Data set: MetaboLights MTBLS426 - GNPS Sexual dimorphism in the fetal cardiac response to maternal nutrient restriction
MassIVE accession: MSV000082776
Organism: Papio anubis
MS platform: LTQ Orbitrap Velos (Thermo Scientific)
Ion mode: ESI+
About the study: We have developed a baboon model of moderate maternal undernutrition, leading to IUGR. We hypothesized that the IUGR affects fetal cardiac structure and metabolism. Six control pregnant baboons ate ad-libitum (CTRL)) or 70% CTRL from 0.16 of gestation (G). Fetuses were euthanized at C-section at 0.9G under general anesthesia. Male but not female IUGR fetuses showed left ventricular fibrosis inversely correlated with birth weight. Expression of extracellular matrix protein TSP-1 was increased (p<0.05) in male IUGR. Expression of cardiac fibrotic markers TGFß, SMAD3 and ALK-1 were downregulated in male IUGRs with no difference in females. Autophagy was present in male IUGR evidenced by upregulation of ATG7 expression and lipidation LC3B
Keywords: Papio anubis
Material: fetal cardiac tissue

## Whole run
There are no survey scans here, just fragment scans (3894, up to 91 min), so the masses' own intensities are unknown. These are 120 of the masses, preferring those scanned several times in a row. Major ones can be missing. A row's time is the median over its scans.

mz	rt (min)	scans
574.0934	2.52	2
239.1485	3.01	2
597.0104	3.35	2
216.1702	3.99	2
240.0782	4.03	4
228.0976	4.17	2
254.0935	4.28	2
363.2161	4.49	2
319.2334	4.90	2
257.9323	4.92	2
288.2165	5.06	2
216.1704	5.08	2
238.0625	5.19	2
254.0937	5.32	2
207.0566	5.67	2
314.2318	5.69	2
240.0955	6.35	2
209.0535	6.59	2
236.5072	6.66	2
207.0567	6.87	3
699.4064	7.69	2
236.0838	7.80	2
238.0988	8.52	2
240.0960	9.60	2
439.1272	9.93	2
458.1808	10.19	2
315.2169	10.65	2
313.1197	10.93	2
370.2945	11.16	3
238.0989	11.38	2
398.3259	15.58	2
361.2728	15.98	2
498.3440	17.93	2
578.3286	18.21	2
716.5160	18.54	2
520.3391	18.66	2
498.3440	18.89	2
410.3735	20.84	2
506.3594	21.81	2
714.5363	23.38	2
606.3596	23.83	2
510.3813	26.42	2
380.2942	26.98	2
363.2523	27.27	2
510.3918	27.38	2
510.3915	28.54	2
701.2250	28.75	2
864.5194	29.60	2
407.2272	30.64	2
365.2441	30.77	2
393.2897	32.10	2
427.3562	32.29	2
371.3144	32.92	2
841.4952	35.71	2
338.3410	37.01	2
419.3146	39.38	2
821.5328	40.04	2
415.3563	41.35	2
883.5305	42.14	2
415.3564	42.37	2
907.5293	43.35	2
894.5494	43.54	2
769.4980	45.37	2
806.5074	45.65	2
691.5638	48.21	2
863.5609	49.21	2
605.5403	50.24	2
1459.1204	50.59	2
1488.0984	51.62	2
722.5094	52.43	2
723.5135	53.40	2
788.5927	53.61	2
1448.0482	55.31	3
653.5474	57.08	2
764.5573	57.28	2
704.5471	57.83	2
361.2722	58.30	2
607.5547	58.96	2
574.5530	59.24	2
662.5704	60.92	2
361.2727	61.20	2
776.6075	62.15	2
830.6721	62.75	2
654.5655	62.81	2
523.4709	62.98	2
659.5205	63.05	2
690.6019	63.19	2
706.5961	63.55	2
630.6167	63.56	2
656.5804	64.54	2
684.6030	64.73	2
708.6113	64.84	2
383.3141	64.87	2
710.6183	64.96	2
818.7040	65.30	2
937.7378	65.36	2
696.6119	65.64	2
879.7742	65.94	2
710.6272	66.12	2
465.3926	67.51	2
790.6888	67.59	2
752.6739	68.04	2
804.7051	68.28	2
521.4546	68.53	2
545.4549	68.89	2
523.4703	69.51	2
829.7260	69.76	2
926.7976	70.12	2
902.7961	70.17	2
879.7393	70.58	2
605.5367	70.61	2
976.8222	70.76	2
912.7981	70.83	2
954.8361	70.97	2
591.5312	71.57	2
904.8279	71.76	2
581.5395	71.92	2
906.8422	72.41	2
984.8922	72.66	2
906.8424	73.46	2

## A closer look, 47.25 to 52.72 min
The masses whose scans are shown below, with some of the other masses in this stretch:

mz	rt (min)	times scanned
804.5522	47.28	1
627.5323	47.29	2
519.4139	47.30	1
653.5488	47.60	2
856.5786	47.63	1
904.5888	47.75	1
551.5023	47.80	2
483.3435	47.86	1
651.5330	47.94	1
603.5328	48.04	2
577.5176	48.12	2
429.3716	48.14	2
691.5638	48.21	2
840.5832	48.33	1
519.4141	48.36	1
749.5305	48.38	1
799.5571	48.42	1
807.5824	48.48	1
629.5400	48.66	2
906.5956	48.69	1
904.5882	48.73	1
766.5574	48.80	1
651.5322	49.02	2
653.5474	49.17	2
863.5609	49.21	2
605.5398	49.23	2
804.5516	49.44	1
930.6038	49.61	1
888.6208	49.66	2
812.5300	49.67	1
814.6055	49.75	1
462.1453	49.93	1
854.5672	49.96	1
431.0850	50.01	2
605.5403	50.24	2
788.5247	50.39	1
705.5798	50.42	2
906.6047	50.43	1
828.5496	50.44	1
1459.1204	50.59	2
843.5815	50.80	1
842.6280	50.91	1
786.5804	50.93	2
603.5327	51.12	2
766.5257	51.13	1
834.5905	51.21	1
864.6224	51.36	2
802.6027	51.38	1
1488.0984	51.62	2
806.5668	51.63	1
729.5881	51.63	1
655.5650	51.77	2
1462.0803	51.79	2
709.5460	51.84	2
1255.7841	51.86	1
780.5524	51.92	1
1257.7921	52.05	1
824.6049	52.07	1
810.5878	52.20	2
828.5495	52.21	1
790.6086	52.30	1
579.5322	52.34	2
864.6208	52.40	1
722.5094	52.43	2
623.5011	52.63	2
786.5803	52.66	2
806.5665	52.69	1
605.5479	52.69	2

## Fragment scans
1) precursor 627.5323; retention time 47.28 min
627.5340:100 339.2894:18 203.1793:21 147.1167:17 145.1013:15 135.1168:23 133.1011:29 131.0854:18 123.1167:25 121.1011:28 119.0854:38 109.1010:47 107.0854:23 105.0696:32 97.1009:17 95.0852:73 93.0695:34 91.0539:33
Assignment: Ion C41H71O4+, likely [M+H-H2O]+ of C41H72O5; structure open. Class: Glycerolipids.
Peaks: 91.0539 = C7H7+; 93.0695 = C7H9+; 95.0852 = C7H11+; 97.1009 = C7H13+; 105.0696 = C8H9+; 107.0854 = C8H11+; 109.1010 = C8H13+; 119.0854 = C9H11+; 121.1011 = C9H13+; 123.1167 = C9H15+; 131.0854 = C10H11+; 133.1011 = C10H13+; 135.1168 = C10H15+; 145.1013 = C11H13+; 147.1167 = C11H15+; 203.1793 = C15H23+; 339.2894 = C21H39O3+; 627.5340 = C41H71O4+ precursor

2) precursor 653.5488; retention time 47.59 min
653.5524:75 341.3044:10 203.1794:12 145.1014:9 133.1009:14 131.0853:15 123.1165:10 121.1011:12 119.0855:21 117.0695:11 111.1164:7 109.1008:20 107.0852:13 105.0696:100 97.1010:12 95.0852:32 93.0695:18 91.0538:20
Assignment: The ion is C43H73O4+.
Peaks: 91.0538 = C7H7+; 93.0695 = C7H9+; 95.0852 = C7H11+; 97.1010 = C7H13+; 105.0696 = C8H9+; 107.0852 = C8H11+; 109.1008 = C8H13+; 111.1164 = C8H15+; 117.0695 = C9H9+; 119.0855 = C9H11+; 121.1011 = C9H13+; 123.1165 = C9H15+; 131.0853 = C10H11+; 133.1009 = C10H13+; 145.1014 = C11H13+; 203.1794 = C15H23+; 341.3044 = C21H41O3+; 653.5524 = C43H73O4+ precursor

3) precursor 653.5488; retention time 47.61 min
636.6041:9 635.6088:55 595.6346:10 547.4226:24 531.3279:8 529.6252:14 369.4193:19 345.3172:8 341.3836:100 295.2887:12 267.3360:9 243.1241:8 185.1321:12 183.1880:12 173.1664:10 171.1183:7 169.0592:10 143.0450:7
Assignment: The ion is C43H73O4+. This scan alone may not settle the call. Much of the strong signal is not assigned to this ion.

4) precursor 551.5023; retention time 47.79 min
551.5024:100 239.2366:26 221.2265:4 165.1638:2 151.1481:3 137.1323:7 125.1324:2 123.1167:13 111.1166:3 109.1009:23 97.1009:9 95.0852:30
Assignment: The ion is C35H67O4+. Class: Glycerolipids.
Peaks: 95.0852 = C7H11+; 97.1009 = C7H13+; 109.1009 = C8H13+; 111.1166 = C8H15+; 123.1167 = C9H15+; 125.1324 = C9H17+; 137.1323 = C10H17+; 151.1481 = C11H19+; 165.1638 = C12H21+; 221.2265 = C16H29+; 239.2366 = C16H31O+; 551.5024 = C35H67O4+ precursor

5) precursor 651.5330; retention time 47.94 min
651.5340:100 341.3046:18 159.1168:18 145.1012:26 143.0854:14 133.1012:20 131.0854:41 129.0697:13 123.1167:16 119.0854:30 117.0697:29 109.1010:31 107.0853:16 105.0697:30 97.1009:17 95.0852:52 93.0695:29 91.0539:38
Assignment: Ion C43H71O4+, likely [M+H-H2O]+ of C43H72O5; structure open. Class: Glycerolipids.
Peaks: 91.0539 = C7H7+; 93.0695 = C7H9+; 95.0852 = C7H11+; 97.1009 = C7H13+; 105.0697 = C8H9+; 107.0853 = C8H11+; 109.1010 = C8H13+; 117.0697 = C9H9+; 119.0854 = C9H11+; 123.1167 = C9H15+; 129.0697 = C10H9+; 131.0854 = C10H11+; 133.1012 = C10H13+; 143.0854 = C11H11+; 145.1012 = C11H13+; 159.1168 = C12H15+; 341.3046 = C21H41O3+; 651.5340 = C43H71O4+ precursor

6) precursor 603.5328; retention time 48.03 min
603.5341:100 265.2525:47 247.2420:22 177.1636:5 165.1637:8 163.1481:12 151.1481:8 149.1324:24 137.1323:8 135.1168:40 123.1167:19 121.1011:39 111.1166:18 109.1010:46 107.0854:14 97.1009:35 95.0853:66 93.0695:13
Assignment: Ion C39H71O4+, likely [M+H-H2O]+ of C39H72O5; structure open. Class: Glycerolipids.
Peaks: 93.0695 = C7H9+; 95.0853 = C7H11+; 97.1009 = C7H13+; 107.0854 = C8H11+; 109.1010 = C8H13+; 111.1166 = C8H15+; 121.1011 = C9H13+; 123.1167 = C9H15+; 135.1168 = C10H15+; 137.1323 = C10H17+; 149.1324 = C11H17+; 151.1481 = C11H19+; 163.1481 = C12H19+; 165.1637 = C12H21+; 177.1636 = C13H21+; 247.2420 = C18H31+; 265.2525 = C18H33O+; 603.5341 = C39H71O4+ precursor

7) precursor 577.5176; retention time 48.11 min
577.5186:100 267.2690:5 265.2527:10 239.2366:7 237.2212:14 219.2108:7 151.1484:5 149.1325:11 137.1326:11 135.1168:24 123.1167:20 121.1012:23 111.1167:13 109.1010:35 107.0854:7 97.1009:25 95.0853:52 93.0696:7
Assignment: The ion is C37H69O4+. Class: Glycerolipids.
Peaks: 93.0696 = C7H9+; 95.0853 = C7H11+; 97.1009 = C7H13+; 107.0854 = C8H11+; 109.1010 = C8H13+; 111.1167 = C8H15+; 121.1012 = C9H13+; 123.1167 = C9H15+; 135.1168 = C10H15+; 137.1326 = C10H17+; 149.1325 = C11H17+; 151.1484 = C11H19+; 219.2108 = C16H27+; 237.2212 = C16H29O+; 239.2366 = C16H31O+; 265.2527 = C18H33O+; 267.2690 = C18H35O+; 577.5186 = C37H69O4+ precursor

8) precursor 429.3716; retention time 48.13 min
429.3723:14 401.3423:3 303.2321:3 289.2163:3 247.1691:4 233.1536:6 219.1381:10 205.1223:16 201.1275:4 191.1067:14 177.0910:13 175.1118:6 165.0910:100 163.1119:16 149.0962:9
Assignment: The ion is C29H49O2+. Class: Prenol lipids.
Peaks: 149.0962 = C10H13O+; 163.1119 = C11H15O+; 165.0910 = C10H13O2+; 175.1118 = C12H15O+; 177.0910 = C11H13O2+; 191.1067 = C12H15O2+; 201.1275 = C14H17O+; 205.1223 = C13H17O2+; 219.1381 = C14H19O2+; 233.1536 = C15H21O2+; 429.3723 = C29H49O2+ precursor

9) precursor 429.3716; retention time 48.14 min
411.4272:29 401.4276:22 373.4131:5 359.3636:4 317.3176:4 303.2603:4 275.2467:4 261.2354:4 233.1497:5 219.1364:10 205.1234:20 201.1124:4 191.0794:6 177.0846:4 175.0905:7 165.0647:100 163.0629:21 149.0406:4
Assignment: The ion is C29H49O2+. This scan alone may not settle the call. Much of the strong signal is not assigned to this ion.

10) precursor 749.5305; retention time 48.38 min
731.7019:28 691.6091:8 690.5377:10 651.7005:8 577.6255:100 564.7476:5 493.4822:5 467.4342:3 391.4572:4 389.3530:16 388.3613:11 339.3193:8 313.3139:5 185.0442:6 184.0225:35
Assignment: Best ion formula, uncertain: C40H78O10P+. This ion alone may not settle the call. Much of the strong signal is not assigned to this ion.

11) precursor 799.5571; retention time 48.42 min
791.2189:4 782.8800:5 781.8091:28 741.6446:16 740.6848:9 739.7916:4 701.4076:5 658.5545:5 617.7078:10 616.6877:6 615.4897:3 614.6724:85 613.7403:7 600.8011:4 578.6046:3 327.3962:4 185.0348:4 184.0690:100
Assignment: Best ion formula, uncertain: C43H80N2O9P+. Much of the strong signal is not assigned to this ion.

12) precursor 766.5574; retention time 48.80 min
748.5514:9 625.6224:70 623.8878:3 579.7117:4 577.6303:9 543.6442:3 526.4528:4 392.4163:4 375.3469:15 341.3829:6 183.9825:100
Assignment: Best ion formula, uncertain: C40H81NO10P+. Much of the strong signal is not assigned to this ion.

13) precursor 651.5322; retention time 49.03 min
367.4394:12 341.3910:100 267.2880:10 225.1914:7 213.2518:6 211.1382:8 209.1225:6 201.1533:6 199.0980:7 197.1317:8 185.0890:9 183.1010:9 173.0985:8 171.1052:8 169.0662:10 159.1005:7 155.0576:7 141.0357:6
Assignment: The ion is C43H71O4+. This scan alone may not settle the call. Much of the strong signal is not assigned to this ion.

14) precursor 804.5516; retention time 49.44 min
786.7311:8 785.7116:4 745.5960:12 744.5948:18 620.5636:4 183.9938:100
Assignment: Likely the lipid PC 38:7 (C46H78NO8P, [M+H]+).

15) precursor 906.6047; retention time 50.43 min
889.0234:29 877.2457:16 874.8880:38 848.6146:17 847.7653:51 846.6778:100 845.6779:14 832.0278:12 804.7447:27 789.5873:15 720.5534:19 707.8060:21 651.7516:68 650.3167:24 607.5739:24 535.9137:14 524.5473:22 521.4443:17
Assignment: Best ion formula, uncertain: C47H89NO13P+. Much of the strong signal is not assigned to this ion.

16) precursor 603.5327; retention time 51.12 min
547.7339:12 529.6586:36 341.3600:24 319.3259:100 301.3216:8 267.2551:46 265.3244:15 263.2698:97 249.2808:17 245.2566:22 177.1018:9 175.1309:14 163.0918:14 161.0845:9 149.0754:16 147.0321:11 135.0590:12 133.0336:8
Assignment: The ion is C39H71O4+. This scan alone may not settle the call. Much of the strong signal is not assigned to this ion.

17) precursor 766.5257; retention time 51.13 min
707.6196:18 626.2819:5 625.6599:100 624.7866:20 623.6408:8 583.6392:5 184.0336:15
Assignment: Best ion formula, uncertain: C43H75NO8P+. What was isolated is the M+2 isotope of that ion.

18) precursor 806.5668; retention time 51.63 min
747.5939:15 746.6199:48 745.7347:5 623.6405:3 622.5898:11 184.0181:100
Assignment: Best ion formula, uncertain: C46H81NO8P+. This scan alone may not settle the call. Much of the strong signal is not assigned to this ion.

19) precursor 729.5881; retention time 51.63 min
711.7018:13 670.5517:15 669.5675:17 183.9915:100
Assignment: Best ion formula, uncertain: C41H82N2O6P+.
Peaks: 183.9915 = C7H5O4P+•; 669.5675 = C39H78N2O4P+ (loss of C2H4O2); 670.5517 = C39H77NO5P+ (loss of C2H5NO)

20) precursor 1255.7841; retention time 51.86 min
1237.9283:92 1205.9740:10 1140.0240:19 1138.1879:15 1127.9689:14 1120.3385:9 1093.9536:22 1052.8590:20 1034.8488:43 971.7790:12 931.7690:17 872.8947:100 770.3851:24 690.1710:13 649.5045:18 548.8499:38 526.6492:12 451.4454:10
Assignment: Best ion formula, uncertain: C62H115N2O23+. This ion alone may not settle the call. Much of the strong signal is not assigned to this ion.

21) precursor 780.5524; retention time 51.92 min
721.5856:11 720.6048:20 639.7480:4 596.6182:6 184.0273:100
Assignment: Best ion formula, uncertain: C44H79NO8P+. Class: Glycerophospholipids. This scan alone may not settle the call.
Peaks: 184.0273 = C8H9O3P+•

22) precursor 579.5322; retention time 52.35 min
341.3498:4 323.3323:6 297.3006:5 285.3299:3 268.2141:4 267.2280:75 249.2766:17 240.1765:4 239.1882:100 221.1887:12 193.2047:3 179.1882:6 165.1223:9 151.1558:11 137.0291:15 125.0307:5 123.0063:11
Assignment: The ion is C37H71O4+. This scan alone may not settle the call. Much of the strong signal is not assigned to this ion.

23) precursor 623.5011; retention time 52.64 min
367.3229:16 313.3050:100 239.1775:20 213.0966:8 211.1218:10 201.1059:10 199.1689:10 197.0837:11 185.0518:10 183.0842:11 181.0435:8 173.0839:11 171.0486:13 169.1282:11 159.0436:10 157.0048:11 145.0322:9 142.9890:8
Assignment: The ion is C41H67O4+. This scan alone may not settle the call. Much of the strong signal is not assigned to this ion.

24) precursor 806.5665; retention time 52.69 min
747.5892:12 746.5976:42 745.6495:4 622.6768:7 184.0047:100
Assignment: Best ion formula, uncertain: C46H81NO8P+.

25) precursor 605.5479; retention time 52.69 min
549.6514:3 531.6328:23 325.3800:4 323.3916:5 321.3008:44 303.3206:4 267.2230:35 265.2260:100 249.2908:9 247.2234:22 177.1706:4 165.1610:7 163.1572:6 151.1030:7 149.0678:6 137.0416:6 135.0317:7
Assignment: The ion is C39H73O4+. This scan alone may not settle the call. Much of the strong signal is not assigned to this ion.

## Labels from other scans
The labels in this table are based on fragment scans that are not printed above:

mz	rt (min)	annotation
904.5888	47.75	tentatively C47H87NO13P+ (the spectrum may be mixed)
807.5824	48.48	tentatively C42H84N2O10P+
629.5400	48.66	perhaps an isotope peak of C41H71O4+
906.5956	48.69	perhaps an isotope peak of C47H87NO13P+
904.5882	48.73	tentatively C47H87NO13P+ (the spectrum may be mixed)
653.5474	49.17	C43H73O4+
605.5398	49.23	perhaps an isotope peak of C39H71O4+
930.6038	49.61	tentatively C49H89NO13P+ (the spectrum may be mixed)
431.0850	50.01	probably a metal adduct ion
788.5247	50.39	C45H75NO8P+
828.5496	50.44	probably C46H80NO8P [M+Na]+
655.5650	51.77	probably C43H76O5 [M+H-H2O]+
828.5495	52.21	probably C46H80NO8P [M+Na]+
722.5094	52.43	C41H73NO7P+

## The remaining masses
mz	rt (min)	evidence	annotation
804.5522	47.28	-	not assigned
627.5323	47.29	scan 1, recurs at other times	probably C41H72O5 [M+H-H2O]+ (perhaps background, or a peak's tail)
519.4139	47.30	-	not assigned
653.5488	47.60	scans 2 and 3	C43H73O4+
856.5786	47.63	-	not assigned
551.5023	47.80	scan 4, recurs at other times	C35H67O4+ (perhaps background, or a peak's tail)
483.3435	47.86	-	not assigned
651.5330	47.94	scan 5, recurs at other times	probably C43H72O5 [M+H-H2O]+ (perhaps background, or a peak's tail)
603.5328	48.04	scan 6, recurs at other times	probably C39H72O5 [M+H-H2O]+ (perhaps background, or a peak's tail)
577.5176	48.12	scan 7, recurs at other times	C37H69O4+ (perhaps background, or a peak's tail)
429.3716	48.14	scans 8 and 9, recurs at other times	C29H49O2+ (perhaps background, or a peak's tail)
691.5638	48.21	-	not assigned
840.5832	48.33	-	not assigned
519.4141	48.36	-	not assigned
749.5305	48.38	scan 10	tentatively C40H78O10P+ (the spectrum may be mixed)
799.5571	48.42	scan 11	tentatively C43H80N2O9P+ (the spectrum may be mixed)
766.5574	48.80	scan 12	tentatively C40H81NO10P+ (the spectrum may be mixed)
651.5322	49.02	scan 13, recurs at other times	probably C43H71O4+ (the spectrum may be mixed) (perhaps background, or a peak's tail)
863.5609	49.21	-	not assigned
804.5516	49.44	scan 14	likely PC 38:7, C46H78NO8P [M+H]+
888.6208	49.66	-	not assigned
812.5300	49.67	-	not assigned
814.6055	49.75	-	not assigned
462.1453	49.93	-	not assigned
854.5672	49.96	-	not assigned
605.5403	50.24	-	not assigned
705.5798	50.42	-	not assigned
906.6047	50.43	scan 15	tentatively C47H89NO13P+ (the spectrum may be mixed)
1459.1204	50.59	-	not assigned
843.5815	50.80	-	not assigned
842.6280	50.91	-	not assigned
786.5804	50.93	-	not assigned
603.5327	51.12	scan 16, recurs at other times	probably C39H71O4+ (the spectrum may be mixed) (perhaps background, or a peak's tail)
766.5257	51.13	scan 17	perhaps an isotope peak of C43H75NO8P+
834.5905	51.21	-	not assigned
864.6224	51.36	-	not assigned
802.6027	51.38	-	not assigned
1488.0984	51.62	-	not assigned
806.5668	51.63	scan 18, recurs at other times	tentatively C46H81NO8P+ (the spectrum may be mixed) (perhaps background, or a peak's tail)
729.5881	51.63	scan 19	tentatively C41H82N2O6P+
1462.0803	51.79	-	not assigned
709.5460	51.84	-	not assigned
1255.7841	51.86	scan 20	tentatively C62H115N2O23+ (the spectrum may be mixed)
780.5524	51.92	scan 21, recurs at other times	tentatively C44H79NO8P+ (perhaps background, or a peak's tail)
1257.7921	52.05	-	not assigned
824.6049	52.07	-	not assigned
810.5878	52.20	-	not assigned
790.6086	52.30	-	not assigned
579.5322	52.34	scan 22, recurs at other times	probably C37H71O4+ (the spectrum may be mixed) (perhaps background, or a peak's tail)
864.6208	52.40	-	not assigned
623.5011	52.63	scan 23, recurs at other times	probably C41H67O4+ (the spectrum may be mixed) (perhaps background, or a peak's tail)
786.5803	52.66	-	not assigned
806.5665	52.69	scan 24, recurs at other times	tentatively C46H81NO8P+ (perhaps background, or a peak's tail)
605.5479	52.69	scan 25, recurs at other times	probably C39H73O4+ (the spectrum may be mixed) (perhaps background, or a peak's tail)